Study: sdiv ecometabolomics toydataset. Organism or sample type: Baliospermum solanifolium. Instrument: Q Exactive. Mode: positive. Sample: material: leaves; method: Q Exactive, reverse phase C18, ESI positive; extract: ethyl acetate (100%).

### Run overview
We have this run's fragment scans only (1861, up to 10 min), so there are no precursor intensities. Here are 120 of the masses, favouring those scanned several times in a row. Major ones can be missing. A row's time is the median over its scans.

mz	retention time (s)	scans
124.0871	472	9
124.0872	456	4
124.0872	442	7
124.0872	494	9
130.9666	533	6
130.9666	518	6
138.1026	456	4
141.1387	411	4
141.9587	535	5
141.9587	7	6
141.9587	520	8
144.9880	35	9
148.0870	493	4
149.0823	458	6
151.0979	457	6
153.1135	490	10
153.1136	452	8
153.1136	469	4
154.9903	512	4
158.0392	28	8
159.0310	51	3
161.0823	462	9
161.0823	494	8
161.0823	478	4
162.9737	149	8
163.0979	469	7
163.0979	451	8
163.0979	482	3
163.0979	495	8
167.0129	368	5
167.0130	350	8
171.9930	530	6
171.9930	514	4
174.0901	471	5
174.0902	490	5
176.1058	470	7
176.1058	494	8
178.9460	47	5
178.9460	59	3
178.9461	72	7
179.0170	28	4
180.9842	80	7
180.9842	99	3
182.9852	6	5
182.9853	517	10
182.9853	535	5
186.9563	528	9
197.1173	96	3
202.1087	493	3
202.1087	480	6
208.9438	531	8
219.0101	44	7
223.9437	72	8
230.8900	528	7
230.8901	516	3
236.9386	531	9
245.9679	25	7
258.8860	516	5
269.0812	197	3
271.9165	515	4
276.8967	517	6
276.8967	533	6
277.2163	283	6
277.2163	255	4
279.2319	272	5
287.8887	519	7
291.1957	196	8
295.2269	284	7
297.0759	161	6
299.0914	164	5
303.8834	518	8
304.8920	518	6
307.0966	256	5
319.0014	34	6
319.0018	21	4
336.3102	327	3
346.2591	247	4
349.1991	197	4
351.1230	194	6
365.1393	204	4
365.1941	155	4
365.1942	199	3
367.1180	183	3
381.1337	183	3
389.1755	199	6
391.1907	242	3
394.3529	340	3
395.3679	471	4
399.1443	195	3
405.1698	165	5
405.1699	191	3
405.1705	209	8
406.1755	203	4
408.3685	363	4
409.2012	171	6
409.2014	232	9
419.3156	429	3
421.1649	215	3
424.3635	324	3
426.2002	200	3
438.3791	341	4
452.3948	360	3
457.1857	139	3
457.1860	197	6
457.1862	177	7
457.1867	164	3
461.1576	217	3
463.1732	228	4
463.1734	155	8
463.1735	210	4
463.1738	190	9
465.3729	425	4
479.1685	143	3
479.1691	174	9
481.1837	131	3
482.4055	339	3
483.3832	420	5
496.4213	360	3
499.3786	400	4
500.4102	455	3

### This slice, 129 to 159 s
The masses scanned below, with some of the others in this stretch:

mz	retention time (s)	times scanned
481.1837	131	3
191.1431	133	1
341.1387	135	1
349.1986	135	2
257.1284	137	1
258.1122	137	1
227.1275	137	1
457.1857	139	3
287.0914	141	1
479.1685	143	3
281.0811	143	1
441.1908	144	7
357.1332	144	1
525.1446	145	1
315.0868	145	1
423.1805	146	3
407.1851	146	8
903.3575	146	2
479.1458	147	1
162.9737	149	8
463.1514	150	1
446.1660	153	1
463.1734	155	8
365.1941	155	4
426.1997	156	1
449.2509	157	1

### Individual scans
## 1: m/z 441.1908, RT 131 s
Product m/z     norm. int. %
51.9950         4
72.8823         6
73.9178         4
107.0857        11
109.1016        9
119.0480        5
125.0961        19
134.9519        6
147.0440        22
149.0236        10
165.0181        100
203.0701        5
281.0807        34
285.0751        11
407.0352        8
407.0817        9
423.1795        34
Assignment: The ion is C25H29O7+.
Fragment ions:
- 203.0701 C12H11O3+
- 165.0181 C8H5O4+
- 149.0236 C8H5O3+
- 147.0440 C9H7O2+
- 125.0961 C8H13O+
- 109.1016 C8H13+
- 107.0857 C8H11+

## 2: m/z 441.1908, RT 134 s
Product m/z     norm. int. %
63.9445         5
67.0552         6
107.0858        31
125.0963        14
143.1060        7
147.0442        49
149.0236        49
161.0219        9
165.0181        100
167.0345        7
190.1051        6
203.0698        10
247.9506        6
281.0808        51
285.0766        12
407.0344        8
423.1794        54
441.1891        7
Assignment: Ion C25H29O7+, likely [M+H]+ of C25H28O7; structure open.
Fragment ions:
- 441.1891 C25H29O7+ (precursor)
- 285.0766 C16H13O5+
- 281.0808 C17H13O4+
- 167.0345 C8H7O4+
- 165.0181 C8H5O4+
- 149.0236 C8H5O3+
- 147.0442 C9H7O2+
- 125.0963 C8H13O+
- 107.0858 C8H11+
- 67.0552 C5H7+

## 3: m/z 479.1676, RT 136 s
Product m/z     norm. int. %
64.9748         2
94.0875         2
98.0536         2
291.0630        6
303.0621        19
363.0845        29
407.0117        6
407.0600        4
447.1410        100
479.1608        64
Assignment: Ranked ion formulas (unconfirmed): C23H31N2O5S2+ 0.12; C22H27N2O10+ 0.09.

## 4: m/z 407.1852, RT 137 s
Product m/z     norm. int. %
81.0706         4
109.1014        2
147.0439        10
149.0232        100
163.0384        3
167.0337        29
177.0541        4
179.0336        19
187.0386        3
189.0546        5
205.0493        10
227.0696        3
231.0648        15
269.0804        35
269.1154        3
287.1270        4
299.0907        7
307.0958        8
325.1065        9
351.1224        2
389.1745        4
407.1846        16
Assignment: The ion is C25H27O5+. Another ion of the same compound would help confirm this.
Fragment ions:
- 407.1846 C25H27O5+ (precursor)
- 205.0493 C11H9O4+
- 189.0546 C11H9O3+
- 179.0336 C9H7O4+
- 167.0337 C8H7O4+
- 149.0232 C8H5O3+
- 147.0439 C9H7O2+

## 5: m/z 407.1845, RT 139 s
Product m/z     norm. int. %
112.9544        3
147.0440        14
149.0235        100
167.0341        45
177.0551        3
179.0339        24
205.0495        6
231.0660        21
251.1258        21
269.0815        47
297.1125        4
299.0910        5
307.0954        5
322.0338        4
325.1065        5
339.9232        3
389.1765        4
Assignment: The ion is C25H27O5+.
Fragment ions:
- 389.1765 C25H25O4+
- 269.0815 C16H13O4+
- 231.0660 C13H11O4+
- 205.0495 C11H9O4+
- 179.0339 C9H7O4+
- 167.0341 C8H7O4+
- 149.0235 C8H5O3+
- 147.0440 C9H7O2+

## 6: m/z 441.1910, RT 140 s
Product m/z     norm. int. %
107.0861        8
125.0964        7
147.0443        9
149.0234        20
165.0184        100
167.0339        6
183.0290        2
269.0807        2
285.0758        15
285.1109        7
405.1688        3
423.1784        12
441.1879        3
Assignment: The ion is C25H29O7+.
Fragment ions:
- 441.1879 C25H29O7+ (precursor)
- 285.0758 C16H13O5+
- 167.0339 C8H7O4+
- 165.0184 C8H5O4+
- 149.0234 C8H5O3+
- 147.0443 C9H7O2+
- 125.0964 C8H13O+
- 107.0861 C8H11+

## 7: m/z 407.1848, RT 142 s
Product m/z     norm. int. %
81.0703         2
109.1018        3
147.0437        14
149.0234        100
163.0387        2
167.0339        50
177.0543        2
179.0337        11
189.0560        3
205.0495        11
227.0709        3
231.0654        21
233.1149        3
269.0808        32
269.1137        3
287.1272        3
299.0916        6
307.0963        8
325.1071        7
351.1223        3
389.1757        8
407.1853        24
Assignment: The ion is C25H27O5+.
Fragment ions:
- 407.1853 C25H27O5+ (precursor)
- 389.1757 C25H25O4+
- 325.1071 C19H17O5+
- 299.0916 C17H15O5+
- 269.0808 C16H13O4+
- 231.0654 C13H11O4+
- 205.0495 C11H9O4+
- 179.0337 C9H7O4+
- 167.0339 C8H7O4+
- 149.0234 C8H5O3+
- 147.0437 C9H7O2+

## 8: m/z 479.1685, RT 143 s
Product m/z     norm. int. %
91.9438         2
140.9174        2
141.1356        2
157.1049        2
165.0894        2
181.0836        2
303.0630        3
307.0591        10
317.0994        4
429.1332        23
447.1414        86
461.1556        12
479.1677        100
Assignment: Ion C25H28NaO8+, likely [M+Na]+ of C25H28O8; structure open. Another ion of the same compound would help confirm this.
Fragment ions:
- 479.1677 C25H28NaO8+ (precursor)
- 447.1414 C24H24NaO7+
- 317.0994 C15H18NaO6+
- 307.0591 C16H12NaO5+

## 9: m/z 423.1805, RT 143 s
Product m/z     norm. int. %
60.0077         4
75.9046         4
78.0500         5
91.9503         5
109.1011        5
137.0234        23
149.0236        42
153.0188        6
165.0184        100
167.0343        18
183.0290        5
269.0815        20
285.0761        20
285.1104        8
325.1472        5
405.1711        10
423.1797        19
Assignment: Best ion formula, uncertain: C25H27O6+.
Fragment ions:
- 423.1797 C25H27O6+ (precursor)
- 405.1711 C25H25O5+
- 285.0761 C16H13O5+
- 269.0815 C16H13O4+
- 183.0290 C8H7O5+
- 167.0343 C8H7O4+
- 165.0184 C8H5O4+
- 153.0188 C7H5O4+
- 149.0236 C8H5O3+
- 137.0234 C7H5O3+
- 109.1011 C8H13+

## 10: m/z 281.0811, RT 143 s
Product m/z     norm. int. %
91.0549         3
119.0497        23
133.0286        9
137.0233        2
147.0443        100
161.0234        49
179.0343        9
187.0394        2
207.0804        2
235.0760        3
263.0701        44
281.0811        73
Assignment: The ion is C17H13O4+.
Fragment ions:
- 281.0811 C17H13O4+ (precursor)
- 179.0343 C9H7O4+
- 161.0234 C9H5O3+
- 147.0443 C9H7O2+
- 133.0286 C8H5O2+
- 119.0497 C8H7O+

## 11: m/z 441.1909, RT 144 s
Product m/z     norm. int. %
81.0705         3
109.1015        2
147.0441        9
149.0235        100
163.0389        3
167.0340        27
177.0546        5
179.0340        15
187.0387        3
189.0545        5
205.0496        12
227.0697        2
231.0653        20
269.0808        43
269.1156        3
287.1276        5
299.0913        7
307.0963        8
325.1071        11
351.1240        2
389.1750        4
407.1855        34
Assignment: Ion C25H29O7+, likely [M+H]+ of C25H28O7; structure open.
Fragment ions:
- 325.1071 C19H17O5+
- 299.0913 C17H15O5+
- 269.0808 C16H13O4+
- 231.0653 C13H11O4+
- 205.0496 C11H9O4+
- 189.0545 C11H9O3+
- 179.0340 C9H7O4+
- 177.0546 C10H9O3+
- 167.0340 C8H7O4+
- 149.0235 C8H5O3+
- 147.0441 C9H7O2+

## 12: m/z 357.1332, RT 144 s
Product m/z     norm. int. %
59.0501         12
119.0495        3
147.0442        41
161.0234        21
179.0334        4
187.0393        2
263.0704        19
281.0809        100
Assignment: Ion C20H21O6+, likely [M+H]+ of C20H20O6; structure open.
Candidates for C20H20O6 [M+H]+, with the chance of each:
- 0.39 Brosimacutin G, CC(C)(O)C1Oc2ccc(C(=O)C=Cc3ccc(O)cc3)c(O)c2C1O
- 0.61 not listed
Fragment ions:
- 281.0809 C17H13O4+
- 263.0704 C17H11O3+
- 161.0234 C9H5O3+
- 147.0442 C9H7O2+
- 59.0501 C3H7O+

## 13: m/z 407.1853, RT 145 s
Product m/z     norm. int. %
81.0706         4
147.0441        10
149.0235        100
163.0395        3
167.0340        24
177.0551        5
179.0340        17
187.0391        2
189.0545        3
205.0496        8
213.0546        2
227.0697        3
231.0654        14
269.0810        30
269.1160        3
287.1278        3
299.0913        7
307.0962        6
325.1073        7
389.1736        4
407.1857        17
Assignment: The ion is C25H27O5+.
Fragment ions:
- 407.1857 C25H27O5+ (precursor)
- 325.1073 C19H17O5+
- 299.0913 C17H15O5+
- 269.0810 C16H13O4+
- 231.0654 C13H11O4+
- 205.0496 C11H9O4+
- 179.0340 C9H7O4+
- 177.0551 C10H9O3+
- 167.0340 C8H7O4+
- 149.0235 C8H5O3+
- 147.0441 C9H7O2+
- 81.0706 C6H9+

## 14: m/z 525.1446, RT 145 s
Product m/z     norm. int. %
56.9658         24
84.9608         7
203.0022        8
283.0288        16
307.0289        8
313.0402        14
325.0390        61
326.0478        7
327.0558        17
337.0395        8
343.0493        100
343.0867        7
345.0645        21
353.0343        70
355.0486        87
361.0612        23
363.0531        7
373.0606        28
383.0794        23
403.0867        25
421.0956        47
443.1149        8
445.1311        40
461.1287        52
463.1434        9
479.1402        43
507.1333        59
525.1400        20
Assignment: Precursor loses CH2O2 to 479.1402, CH2O2 + H2O to 461.1287. Ranked ion formulas (unconfirmed): C25H25N4O7S+ 0.28.

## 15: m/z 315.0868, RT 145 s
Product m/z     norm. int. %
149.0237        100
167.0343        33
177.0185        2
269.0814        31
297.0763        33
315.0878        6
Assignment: The ion is C17H15O6+.
Fragment ions:
- 315.0878 C17H15O6+ (precursor)
- 297.0763 C17H13O5+
- 269.0814 C16H13O4+
- 167.0343 C8H7O4+
- 149.0237 C8H5O3+

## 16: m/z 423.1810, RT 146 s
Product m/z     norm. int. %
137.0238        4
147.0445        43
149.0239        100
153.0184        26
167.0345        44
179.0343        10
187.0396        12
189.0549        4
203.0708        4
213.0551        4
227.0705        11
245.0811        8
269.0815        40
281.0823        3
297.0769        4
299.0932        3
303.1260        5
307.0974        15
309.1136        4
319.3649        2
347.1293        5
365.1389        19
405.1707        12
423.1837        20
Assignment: The ion is C25H27O6+.
Fragment ions:
- 423.1837 C25H27O6+ (precursor)
- 405.1707 C25H25O5+
- 365.1389 C22H21O5+
- 347.1293 C22H19O4+
- 309.1136 C19H17O4+
- 307.0974 C19H15O4+
- 297.0769 C17H13O5+
- 269.0815 C16H13O4+
- 245.0811 C14H13O4+
- 227.0705 C14H11O3+
- 213.0551 C13H9O3+
- 203.0708 C12H11O3+
- 189.0549 C11H9O3+
- 187.0396 C11H7O3+
- 179.0343 C9H7O4+
- 167.0345 C8H7O4+
- 153.0184 C7H5O4+
- 149.0239 C8H5O3+
- 147.0445 C9H7O2+

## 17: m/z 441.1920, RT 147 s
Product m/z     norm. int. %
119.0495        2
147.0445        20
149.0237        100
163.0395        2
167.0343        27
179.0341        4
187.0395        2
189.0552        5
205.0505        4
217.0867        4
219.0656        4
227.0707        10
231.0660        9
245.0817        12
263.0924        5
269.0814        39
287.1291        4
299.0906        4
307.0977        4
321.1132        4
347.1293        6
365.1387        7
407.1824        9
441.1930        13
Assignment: Ion C25H29O7+, likely [M+H]+ of C25H28O7; structure open.
Fragment ions:
- 441.1930 C25H29O7+ (precursor)
- 365.1387 C22H21O5+
- 347.1293 C22H19O4+
- 321.1132 C20H17O4+
- 307.0977 C19H15O4+
- 287.1291 C17H19O4+
- 269.0814 C16H13O4+
- 263.0924 C14H15O5+
- 245.0817 C14H13O4+
- 231.0660 C13H11O4+
- 227.0707 C14H11O3+
- 219.0656 C12H11O4+
- 217.0867 C13H13O3+
- 205.0505 C11H9O4+
- 189.0552 C11H9O3+
- 179.0341 C9H7O4+
- 167.0343 C8H7O4+
- 149.0237 C8H5O3+
- 147.0445 C9H7O2+

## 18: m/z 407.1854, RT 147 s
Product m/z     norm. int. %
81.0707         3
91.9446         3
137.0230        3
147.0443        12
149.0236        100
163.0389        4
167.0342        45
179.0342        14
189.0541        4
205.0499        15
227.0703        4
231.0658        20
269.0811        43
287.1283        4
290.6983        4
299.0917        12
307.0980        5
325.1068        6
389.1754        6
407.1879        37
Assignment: The ion is C25H27O5+.
Fragment ions:
- 407.1879 C25H27O5+ (precursor)
- 389.1754 C25H25O4+
- 307.0980 C19H15O4+
- 299.0917 C17H15O5+
- 287.1283 C17H19O4+
- 269.0811 C16H13O4+
- 231.0658 C13H11O4+
- 205.0499 C11H9O4+
- 179.0342 C9H7O4+
- 167.0342 C8H7O4+
- 163.0389 C9H7O3+
- 149.0236 C8H5O3+
- 147.0443 C9H7O2+

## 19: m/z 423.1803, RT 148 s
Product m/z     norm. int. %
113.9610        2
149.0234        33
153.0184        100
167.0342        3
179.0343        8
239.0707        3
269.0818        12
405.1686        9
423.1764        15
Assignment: The ion is C25H27O6+.
Fragment ions:
- 269.0818 C16H13O4+
- 179.0343 C9H7O4+
- 153.0184 C7H5O4+
- 149.0234 C8H5O3+

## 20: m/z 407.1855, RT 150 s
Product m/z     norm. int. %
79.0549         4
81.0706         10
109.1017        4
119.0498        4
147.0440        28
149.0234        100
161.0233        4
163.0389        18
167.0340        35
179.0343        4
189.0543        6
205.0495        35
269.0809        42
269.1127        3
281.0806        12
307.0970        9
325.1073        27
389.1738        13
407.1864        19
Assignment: The ion is C25H27O5+.
Fragment ions:
- 407.1864 C25H27O5+ (precursor)
- 325.1073 C19H17O5+
- 307.0970 C19H15O4+
- 269.0809 C16H13O4+
- 205.0495 C11H9O4+
- 189.0543 C11H9O3+
- 179.0343 C9H7O4+
- 167.0340 C8H7O4+
- 163.0389 C9H7O3+
- 161.0233 C9H5O3+
- 149.0234 C8H5O3+
- 147.0440 C9H7O2+
- 119.0498 C8H7O+
- 109.1017 C8H13+
- 81.0706 C6H9+

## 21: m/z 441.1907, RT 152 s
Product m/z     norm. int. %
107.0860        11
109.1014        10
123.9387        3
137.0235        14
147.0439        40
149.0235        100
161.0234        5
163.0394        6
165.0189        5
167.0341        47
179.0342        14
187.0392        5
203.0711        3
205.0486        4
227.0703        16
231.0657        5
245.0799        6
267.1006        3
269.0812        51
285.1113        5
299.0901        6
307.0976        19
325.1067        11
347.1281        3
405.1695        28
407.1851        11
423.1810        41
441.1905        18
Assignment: Ion C25H29O7+, likely [M+H]+ of C25H28O7; structure open.
Fragment ions:
- 441.1905 C25H29O7+ (precursor)
- 423.1810 C25H27O6+
- 405.1695 C25H25O5+
- 307.0976 C19H15O4+
- 269.0812 C16H13O4+
- 231.0657 C13H11O4+
- 227.0703 C14H11O3+
- 187.0392 C11H7O3+
- 179.0342 C9H7O4+
- 167.0341 C8H7O4+
- 165.0189 C8H5O4+
- 163.0394 C9H7O3+
- 161.0234 C9H5O3+
- 149.0235 C8H5O3+
- 147.0439 C9H7O2+
- 137.0235 C7H5O3+
- 109.1014 C8H13+
- 107.0860 C8H11+

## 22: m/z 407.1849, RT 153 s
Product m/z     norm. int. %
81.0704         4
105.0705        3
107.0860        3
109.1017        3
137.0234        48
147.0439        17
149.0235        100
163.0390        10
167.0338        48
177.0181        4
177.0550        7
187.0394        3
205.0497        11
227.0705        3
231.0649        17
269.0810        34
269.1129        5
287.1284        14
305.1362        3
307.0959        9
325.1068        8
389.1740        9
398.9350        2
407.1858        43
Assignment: The ion is C25H27O5+.
Fragment ions:
- 407.1858 C25H27O5+ (precursor)
- 287.1284 C17H19O4+
- 269.0810 C16H13O4+
- 205.0497 C11H9O4+
- 177.0550 C10H9O3+
- 177.0181 C9H5O4+
- 167.0338 C8H7O4+
- 163.0390 C9H7O3+
- 149.0235 C8H5O3+
- 147.0439 C9H7O2+
- 137.0234 C7H5O3+

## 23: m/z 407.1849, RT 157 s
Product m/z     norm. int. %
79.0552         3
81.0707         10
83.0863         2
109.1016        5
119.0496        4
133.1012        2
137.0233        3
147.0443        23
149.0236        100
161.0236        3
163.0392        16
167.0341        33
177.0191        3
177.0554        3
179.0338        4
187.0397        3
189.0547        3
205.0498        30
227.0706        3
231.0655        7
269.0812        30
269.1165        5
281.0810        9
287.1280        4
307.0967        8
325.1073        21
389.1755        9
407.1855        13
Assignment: The ion is C25H27O5+.
Fragment ions:
- 407.1855 C25H27O5+ (precursor)
- 389.1755 C25H25O4+
- 325.1073 C19H17O5+
- 307.0967 C19H15O4+
- 281.0810 C17H13O4+
- 269.0812 C16H13O4+
- 231.0655 C13H11O4+
- 205.0498 C11H9O4+
- 167.0341 C8H7O4+
- 163.0392 C9H7O3+
- 149.0236 C8H5O3+
- 147.0443 C9H7O2+
- 109.1016 C8H13+
- 81.0707 C6H9+

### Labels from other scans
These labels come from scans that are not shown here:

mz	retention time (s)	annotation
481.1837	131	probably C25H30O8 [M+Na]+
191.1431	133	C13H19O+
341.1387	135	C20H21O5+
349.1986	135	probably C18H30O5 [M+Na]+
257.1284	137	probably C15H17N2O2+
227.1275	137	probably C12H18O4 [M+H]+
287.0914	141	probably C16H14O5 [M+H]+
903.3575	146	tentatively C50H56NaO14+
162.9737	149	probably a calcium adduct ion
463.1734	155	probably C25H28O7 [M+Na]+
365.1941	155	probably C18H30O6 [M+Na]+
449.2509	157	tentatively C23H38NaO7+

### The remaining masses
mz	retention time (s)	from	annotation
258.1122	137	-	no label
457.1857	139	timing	probably [M+H]+ of the molecule that gives 479.1685 (C25H28O8)
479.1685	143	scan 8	probably C25H28O8 [M+Na]+
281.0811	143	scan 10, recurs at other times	C17H13O4+ (perhaps background, or a peak's tail)
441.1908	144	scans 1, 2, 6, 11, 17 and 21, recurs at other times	probably C25H28O7 [M+H]+ (perhaps background, or a peak's tail)
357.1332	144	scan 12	probably C20H20O6 [M+H]+
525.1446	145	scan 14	no label
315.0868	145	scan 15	C17H15O6+
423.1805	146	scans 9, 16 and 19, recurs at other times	tentatively C25H27O6+ (perhaps background, or a peak's tail)
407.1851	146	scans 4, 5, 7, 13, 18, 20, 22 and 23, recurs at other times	probably C25H27O5+ (perhaps background, or a peak's tail)
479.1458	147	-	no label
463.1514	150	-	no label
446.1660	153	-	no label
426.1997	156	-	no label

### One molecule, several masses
- At 143 s, 2 masses probably come from one molecule, C25H28O8: 479.1685 [M+Na]+ and 457.1857 [M+H]+.